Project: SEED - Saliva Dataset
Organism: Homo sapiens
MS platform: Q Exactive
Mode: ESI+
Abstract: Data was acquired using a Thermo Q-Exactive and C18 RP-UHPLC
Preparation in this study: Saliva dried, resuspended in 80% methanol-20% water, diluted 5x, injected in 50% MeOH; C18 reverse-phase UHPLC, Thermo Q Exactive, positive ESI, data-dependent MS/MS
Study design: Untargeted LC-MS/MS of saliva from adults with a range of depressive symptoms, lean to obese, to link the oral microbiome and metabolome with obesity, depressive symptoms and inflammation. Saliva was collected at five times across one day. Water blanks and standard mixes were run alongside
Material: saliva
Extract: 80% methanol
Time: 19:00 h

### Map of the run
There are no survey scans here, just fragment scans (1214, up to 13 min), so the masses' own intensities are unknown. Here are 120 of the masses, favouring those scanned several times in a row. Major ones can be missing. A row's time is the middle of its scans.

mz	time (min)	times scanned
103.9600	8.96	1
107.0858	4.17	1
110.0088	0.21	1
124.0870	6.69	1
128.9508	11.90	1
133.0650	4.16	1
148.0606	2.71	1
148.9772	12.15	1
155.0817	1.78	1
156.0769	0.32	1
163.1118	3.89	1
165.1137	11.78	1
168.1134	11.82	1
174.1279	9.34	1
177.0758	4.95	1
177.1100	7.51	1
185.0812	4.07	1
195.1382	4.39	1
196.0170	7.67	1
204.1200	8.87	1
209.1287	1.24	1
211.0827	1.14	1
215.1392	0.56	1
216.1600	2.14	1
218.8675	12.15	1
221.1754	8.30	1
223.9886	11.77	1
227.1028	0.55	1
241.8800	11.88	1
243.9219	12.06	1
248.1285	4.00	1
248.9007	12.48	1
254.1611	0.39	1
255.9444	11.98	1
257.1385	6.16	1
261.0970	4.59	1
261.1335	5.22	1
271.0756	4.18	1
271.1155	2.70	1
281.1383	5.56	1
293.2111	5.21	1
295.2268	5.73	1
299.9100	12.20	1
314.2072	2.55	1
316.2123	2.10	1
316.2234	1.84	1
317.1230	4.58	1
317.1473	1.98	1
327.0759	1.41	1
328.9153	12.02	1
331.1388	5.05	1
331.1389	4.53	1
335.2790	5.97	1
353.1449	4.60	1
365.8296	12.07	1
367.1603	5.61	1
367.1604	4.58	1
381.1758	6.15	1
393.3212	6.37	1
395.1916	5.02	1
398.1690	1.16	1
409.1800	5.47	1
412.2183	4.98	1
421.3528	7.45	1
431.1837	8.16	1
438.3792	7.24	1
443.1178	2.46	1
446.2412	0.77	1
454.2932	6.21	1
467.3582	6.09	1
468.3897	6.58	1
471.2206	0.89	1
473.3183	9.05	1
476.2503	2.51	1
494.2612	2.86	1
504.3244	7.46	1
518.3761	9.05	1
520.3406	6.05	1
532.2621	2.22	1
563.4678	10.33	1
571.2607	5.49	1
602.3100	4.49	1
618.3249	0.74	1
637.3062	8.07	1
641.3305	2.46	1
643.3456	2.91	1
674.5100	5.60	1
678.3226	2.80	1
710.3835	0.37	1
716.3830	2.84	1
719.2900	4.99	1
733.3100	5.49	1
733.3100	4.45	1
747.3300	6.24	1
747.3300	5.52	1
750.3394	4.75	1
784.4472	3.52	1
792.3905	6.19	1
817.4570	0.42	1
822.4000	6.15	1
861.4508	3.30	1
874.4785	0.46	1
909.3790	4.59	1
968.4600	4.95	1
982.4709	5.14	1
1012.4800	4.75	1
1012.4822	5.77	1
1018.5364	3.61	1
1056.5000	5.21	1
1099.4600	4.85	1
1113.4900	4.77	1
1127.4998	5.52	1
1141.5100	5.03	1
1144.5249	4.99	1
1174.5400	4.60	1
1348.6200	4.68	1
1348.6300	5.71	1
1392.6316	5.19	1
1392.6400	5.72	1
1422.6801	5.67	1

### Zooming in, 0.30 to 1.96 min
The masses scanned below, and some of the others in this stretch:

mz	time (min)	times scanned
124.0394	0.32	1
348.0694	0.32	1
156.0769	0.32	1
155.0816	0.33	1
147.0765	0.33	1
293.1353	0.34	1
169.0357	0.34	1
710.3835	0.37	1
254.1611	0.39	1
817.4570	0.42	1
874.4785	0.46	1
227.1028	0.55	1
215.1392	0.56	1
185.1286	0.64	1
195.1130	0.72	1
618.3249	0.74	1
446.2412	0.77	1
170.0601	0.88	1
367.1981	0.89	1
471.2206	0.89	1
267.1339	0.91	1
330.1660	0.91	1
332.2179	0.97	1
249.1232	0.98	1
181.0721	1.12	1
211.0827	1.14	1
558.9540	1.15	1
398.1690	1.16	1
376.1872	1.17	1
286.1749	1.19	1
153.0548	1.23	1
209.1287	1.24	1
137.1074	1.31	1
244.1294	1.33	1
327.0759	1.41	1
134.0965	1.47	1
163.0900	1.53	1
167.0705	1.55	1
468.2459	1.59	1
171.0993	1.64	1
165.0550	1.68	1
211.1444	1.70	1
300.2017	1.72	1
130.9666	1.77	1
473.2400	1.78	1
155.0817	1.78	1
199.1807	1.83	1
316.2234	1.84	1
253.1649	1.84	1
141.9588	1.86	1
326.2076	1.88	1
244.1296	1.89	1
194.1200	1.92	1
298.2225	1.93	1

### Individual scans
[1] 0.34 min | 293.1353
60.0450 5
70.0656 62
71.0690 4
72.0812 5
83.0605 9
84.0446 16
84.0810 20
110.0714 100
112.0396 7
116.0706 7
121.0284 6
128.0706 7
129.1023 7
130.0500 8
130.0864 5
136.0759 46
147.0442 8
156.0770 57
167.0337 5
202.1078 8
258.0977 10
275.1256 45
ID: [M+H]+ of C12H16N6O3; probably His-his, NC(Cc1c[nH]cn1)C(=O)NC(Cc1c[nH]cn1)C(=O)O or a near isomer.
Annotated peaks:
60.0450 = C2H6NO+
70.0656 = C4H8N+
72.0812 = C4H10N+
83.0605 = C4H7N2+
84.0446 = C4H6NO+
84.0810 = C5H10N+
110.0714 = C5H8N3+
112.0396 = C5H6NO2+
116.0706 = C5H10NO2+
121.0284 = C7H5O2+
128.0706 = C6H10NO2+
129.1023 = C6H13N2O+
130.0500 = C5H8NO3+
130.0864 = C6H12NO2+
136.0759 = C8H10NO+
156.0770 = C6H10N3O2+
275.1256 = C12H15N6O2+

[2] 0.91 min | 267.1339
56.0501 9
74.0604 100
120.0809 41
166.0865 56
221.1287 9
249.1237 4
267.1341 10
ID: [M+H]+, C13H18N2O4, CC(O)C(N)C(=O)NC(Cc1ccccc1)C(=O)O, H-Thr-Phe-OH [level 2]. (Organic acids and derivatives / Carboxylic acids and derivatives).
Annotated peaks:
56.0501 = C3H6N+
74.0604 = C3H8NO+
120.0809 = C8H10N+ phenylalanine immonium
166.0865 = C9H12NO2+ (piece *NC(Cc1ccccc1)C(=O)O)
221.1287 = C12H17N2O2+
249.1237 = C13H17N2O3+
267.1341 = C13H19N2O4+ precursor

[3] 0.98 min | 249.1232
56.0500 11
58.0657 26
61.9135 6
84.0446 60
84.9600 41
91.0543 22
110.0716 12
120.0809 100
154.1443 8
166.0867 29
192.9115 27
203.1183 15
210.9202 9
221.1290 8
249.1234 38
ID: Elutes with scan 2, and together they fit one molecule, C13H18N2O4, as [M+H]+ there and [M+H-H2O]+ here. The ion is then C13H17N2O3+.
Annotated peaks:
56.0500 = C3H6N+
58.0657 = C3H8N+
84.0446 = C4H6NO+
91.0543 = C7H7+
120.0809 = C8H10N+
166.0867 = C9H12NO2+
203.1183 = C12H15N2O+
221.1290 = C12H17N2O2+
249.1234 = C13H17N2O3+ precursor

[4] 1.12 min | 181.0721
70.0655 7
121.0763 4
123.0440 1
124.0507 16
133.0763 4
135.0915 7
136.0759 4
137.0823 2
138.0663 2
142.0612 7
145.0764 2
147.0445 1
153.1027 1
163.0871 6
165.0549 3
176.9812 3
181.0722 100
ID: Ion formula C7H9N4O2+; adduct and structure open. Likely class: Imidazopyrimidines. May be an in-source fragment.
Annotated peaks:
70.0655 = C4H8N+
124.0507 = C5H6N3O+
137.0823 = C6H9N4+
138.0663 = C6H8N3O+
142.0612 = C5H8N3O2+
181.0722 = C7H9N4O2+ precursor

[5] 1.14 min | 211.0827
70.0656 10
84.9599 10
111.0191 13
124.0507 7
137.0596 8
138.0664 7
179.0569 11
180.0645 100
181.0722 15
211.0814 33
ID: Likely formula C8H10N4O3 ([M+H]+, ion C8H11N4O3+). Likely class: Imidazopyrimidines.
Annotated peaks:
70.0656 = C4H8N+
111.0191 = C4H3N2O2+
124.0507 = C5H6N3O+
138.0664 = C6H8N3O+
179.0569 = C7H7N4O2+
180.0645 = C7H8N4O2+•
181.0722 = C7H9N4O2+
211.0814 = C8H11N4O3+ precursor
Chance of each structure for C8H10N4O3 [M+H]+:
COn1c(=O)c2c(ncn2C)n(C)c1=O (in silico) (0.15)
1-methoxy-3,8-dimethyl-7H-purine-2,6-dione, COn1c(=O)c2[nH]c(C)nc2n(C)c1=O (0.07)
6-methoxy-1,4-dimethylpyrazolo[4,5-d]pyrimidine-5,7-dione, COn1c(=O)c2c(cnn2C)n(C)c1=O (0.05)
not listed (0.73)

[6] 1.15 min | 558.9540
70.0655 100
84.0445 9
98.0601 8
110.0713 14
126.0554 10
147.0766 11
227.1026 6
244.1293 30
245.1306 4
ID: By mass alone: 147.0766 C5H11N2O3+, 126.0554 C6H8NO2+, 110.0713 C5H8N3+, 98.0601 C5H8NO+, 84.0445 C4H6NO+, 70.0655 C4H8N+.

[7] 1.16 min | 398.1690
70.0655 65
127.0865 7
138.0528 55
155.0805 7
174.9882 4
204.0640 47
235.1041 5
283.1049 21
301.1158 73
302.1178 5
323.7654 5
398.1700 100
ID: Tentatively Pro-Tyr-Pro, O=C(NC(Cc1ccc(O)cc1)C(=O)N1CCCC1C(=O)O)C1CCCN1 or a related isomer (C19H25N3O5, [M+Na]+).
Annotated peaks:
70.0655 = C4H8N+
127.0865 = C6H11N2O+
138.0528 = C5H9NNaO2+
204.0640 = C9H11NNaO3+
283.1049 = C14H16N2NaO3+
301.1158 = C14H18N2NaO4+
398.1700 = C19H25N3NaO5+ precursor

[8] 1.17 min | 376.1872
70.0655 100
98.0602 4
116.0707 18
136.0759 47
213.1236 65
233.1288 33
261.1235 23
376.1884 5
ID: Appears at about the same time as scan 7, and together they fit one molecule, C19H25N3O5, as [M+Na]+ there and [M+H]+ here. From this scan alone: [M+H]+ of C19H25N3O5; probably Tyr-Pro-Pro, NC(Cc1ccc(O)cc1)C(=O)N1CCCC1C(=O)N1CCCC1C(=O)O or a near isomer. Likely class: Polypeptides.
Annotated peaks:
70.0655 = C4H8N+
98.0602 = C5H8NO+
116.0707 = C5H10NO2+
136.0759 = C8H10NO+
213.1236 = C10H17N2O3+
233.1288 = C13H17N2O2+
261.1235 = C14H17N2O3+
376.1884 = C19H26N3O5+ precursor

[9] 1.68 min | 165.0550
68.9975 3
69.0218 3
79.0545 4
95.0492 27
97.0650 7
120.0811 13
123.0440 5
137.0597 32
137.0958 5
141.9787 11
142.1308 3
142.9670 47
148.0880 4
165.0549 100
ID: Neutral losses: CO to 137.0597, C2H2O to 123.0440. By mass alone: 95.0492 C6H7O+, 79.0545 C6H7+.

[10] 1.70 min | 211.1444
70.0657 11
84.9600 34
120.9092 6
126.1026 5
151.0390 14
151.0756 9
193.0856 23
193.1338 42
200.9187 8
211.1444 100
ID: Likely formula C11H18N2O2 ([M+H]+, ion C11H19N2O2+).

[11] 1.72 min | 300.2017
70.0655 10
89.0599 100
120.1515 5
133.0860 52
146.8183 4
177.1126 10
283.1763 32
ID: Tentatively Hexaethylene glycol, OCCOCCOCCOCCOCCOCCO (C12H26O7, [M+NH4]+). Likely class: Organooxygen compounds.
Annotated peaks:
89.0599 = C4H9O2+
133.0860 = C6H13O3+
283.1763 = C12H27O7+
Chance of each structure for C12H26O7 [M+NH4]+:
Hexaethylene glycol, OCCOCCOCCOCCOCCOCCO (0.61)
not listed (0.39)

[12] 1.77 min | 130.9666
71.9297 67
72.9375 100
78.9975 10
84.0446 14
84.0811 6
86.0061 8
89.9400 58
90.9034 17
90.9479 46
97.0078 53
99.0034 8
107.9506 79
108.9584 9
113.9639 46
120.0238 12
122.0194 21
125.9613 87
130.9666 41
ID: Likely iron adduct ion: FeC2H5NO2+.

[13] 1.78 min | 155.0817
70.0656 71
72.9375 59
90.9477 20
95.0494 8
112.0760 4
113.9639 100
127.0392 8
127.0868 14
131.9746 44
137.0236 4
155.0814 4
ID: Ion formula C7H11N2O2+; adduct and structure open. Much of the strong signal is not assigned to this ion.

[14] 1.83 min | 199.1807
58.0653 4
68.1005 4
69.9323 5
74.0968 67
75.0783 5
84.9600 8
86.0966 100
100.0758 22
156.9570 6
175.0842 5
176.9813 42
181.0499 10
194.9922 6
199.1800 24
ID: Ion formula C11H23N2O+; adduct and structure open. This scan alone may not settle the call.
Annotated peaks:
58.0653 = C3H8N+
74.0968 = C4H12N+
86.0966 = C5H12N+
100.0758 = C5H10NO+
199.1800 = C11H23N2O+ precursor

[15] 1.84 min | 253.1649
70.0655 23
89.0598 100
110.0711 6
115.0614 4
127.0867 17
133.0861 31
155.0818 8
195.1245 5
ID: By mass alone: 155.0818 C7H11N2O2+, 133.0861 C6H13O3+, 127.0867 C6H11N2O+, 110.0711 C5H8N3+, 89.0598 C4H9O2+, 70.0655 C4H8N+.

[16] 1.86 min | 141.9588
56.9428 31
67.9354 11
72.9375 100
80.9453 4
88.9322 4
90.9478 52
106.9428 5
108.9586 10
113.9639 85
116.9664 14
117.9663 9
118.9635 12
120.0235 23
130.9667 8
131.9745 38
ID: Likely inorganic or metal-containing ion.

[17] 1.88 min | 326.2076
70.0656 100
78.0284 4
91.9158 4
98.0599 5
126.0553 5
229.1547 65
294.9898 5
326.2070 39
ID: Tentatively Pro-Pro-Ile, CCC(C)C(NC(=O)C1CCCN1C(=O)C1CCCN1)C(=O)O or a related isomer (C16H27N3O4, [M+H]+). Likely class: Polypeptides.
Annotated peaks:
70.0656 = C4H8N+
98.0599 = C5H8NO+
126.0553 = C6H8NO2+
229.1547 = C11H21N2O3+
326.2070 = C16H28N3O4+ precursor
Chance of each structure for C16H27N3O4 [M+H]+:
Pro-Pro-Ile, CCC(C)C(NC(=O)C1CCCN1C(=O)C1CCCN1)C(=O)O (0.08)
Pro-Pro-Leu, CC(C)CC(NC(=O)C1CCCN1C(=O)C1CCCN1)C(=O)O (0.08)
not listed (0.84)

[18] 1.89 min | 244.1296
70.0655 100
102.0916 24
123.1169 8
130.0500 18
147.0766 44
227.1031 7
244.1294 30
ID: [M+H]+ of C10H17N3O4; probably Pro-Gln, NC(=O)CCC(NC(=O)C1CCCN1)C(=O)O or a near isomer. Likely class: Carboxylic acids and derivatives.
Annotated peaks:
70.0655 = C4H8N+
102.0916 = C5H12NO+
123.1169 = C9H15+
130.0500 = C5H8NO3+
147.0766 = C5H11N2O3+
227.1031 = C10H15N2O4+
244.1294 = C10H18N3O4+ precursor

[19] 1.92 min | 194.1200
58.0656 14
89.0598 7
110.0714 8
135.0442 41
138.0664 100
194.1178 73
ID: By mass alone: 89.0598 C4H9O2+, 58.0656 C3H8N+.

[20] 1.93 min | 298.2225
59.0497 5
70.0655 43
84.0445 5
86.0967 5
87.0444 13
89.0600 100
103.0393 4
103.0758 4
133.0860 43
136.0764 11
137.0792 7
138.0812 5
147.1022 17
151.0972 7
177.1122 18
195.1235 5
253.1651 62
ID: Tentative composition C13H32NO6+.
Annotated peaks:
59.0497 = C3H7O+
87.0444 = C4H7O2+
89.0600 = C4H9O2+
103.0393 = C4H7O3+
103.0758 = C5H11O2+
133.0860 = C6H13O3+
147.1022 = C7H15O3+
151.0972 = C6H15O4+
195.1235 = C8H19O5+
253.1651 = C11H25O6+

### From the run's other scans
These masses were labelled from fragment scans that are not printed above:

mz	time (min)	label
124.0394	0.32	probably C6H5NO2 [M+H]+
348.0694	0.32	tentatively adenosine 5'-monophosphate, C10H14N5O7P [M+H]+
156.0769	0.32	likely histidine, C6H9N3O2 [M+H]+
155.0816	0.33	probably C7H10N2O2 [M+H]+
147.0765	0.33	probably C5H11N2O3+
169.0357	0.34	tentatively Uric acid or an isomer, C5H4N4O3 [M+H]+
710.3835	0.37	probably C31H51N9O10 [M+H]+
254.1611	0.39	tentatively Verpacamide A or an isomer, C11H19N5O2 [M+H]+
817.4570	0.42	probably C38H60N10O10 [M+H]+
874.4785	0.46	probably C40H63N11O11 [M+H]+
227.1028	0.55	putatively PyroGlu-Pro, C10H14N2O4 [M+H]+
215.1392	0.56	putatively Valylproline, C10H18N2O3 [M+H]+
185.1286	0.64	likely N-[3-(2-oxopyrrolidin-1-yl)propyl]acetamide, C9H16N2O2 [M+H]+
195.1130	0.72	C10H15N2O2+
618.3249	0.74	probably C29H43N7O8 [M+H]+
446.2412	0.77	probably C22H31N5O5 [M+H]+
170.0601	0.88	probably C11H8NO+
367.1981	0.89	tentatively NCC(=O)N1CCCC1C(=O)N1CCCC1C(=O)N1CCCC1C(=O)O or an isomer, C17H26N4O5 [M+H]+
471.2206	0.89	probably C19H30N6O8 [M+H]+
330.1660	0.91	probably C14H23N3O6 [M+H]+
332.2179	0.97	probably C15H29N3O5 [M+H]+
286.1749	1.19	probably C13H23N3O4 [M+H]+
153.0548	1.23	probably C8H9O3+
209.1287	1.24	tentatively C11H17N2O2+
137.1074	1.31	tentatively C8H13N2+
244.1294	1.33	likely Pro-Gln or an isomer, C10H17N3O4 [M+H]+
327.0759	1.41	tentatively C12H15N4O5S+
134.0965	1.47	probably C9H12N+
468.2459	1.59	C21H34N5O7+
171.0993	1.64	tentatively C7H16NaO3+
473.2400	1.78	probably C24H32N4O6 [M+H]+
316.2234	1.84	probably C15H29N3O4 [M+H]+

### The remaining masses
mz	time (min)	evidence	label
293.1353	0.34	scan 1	likely His-his or an isomer, C12H16N6O3 [M+H]+
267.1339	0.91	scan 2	putatively H-Thr-Phe-OH, C13H18N2O4 [M+H]+
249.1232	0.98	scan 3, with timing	probably [M+H-H2O]+ of the molecule that gives 267.1339 (putatively H-Thr-Phe-OH)
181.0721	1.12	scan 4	C7H9N4O2+
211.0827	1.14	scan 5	probably C8H10N4O3 [M+H]+
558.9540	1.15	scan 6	unknown
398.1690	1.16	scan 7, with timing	tentatively Pro-Tyr-Pro or an isomer, C19H25N3O5 [M+Na]+, though it may just be [M+Na]+ of the molecule that gives 376.1872 (likely Tyr-Pro-Pro or an isomer)
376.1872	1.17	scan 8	likely Tyr-Pro-Pro or an isomer, C19H25N3O5 [M+H]+
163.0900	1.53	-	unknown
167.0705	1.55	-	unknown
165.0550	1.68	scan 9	unknown
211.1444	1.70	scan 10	probably C11H18N2O2 [M+H]+
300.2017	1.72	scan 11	tentatively Hexaethylene glycol, C12H26O7 [M+NH4]+, usually a lab contaminant
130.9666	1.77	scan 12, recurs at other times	probably an iron adduct ion (perhaps background, or a peak's tail)
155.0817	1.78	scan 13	probably C7H11N2O2+ (the spectrum may be mixed)
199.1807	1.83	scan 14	probably C11H23N2O+
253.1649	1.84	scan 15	unknown
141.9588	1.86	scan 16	probably an inorganic or metal-containing ion
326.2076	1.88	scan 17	tentatively Pro-Pro-Ile or an isomer, C16H27N3O4 [M+H]+
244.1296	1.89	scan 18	likely Pro-Gln or an isomer, C10H17N3O4 [M+H]+
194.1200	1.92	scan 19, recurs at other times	unknown (perhaps background, or a peak's tail)
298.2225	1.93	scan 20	tentatively C13H32NO6+

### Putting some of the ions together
- At 0.91 min, 2 masses probably come from one molecule, putatively H-Thr-Phe-OH (C13H18N2O4): 267.1339 [M+H]+ and 249.1232 [M+H-H2O]+.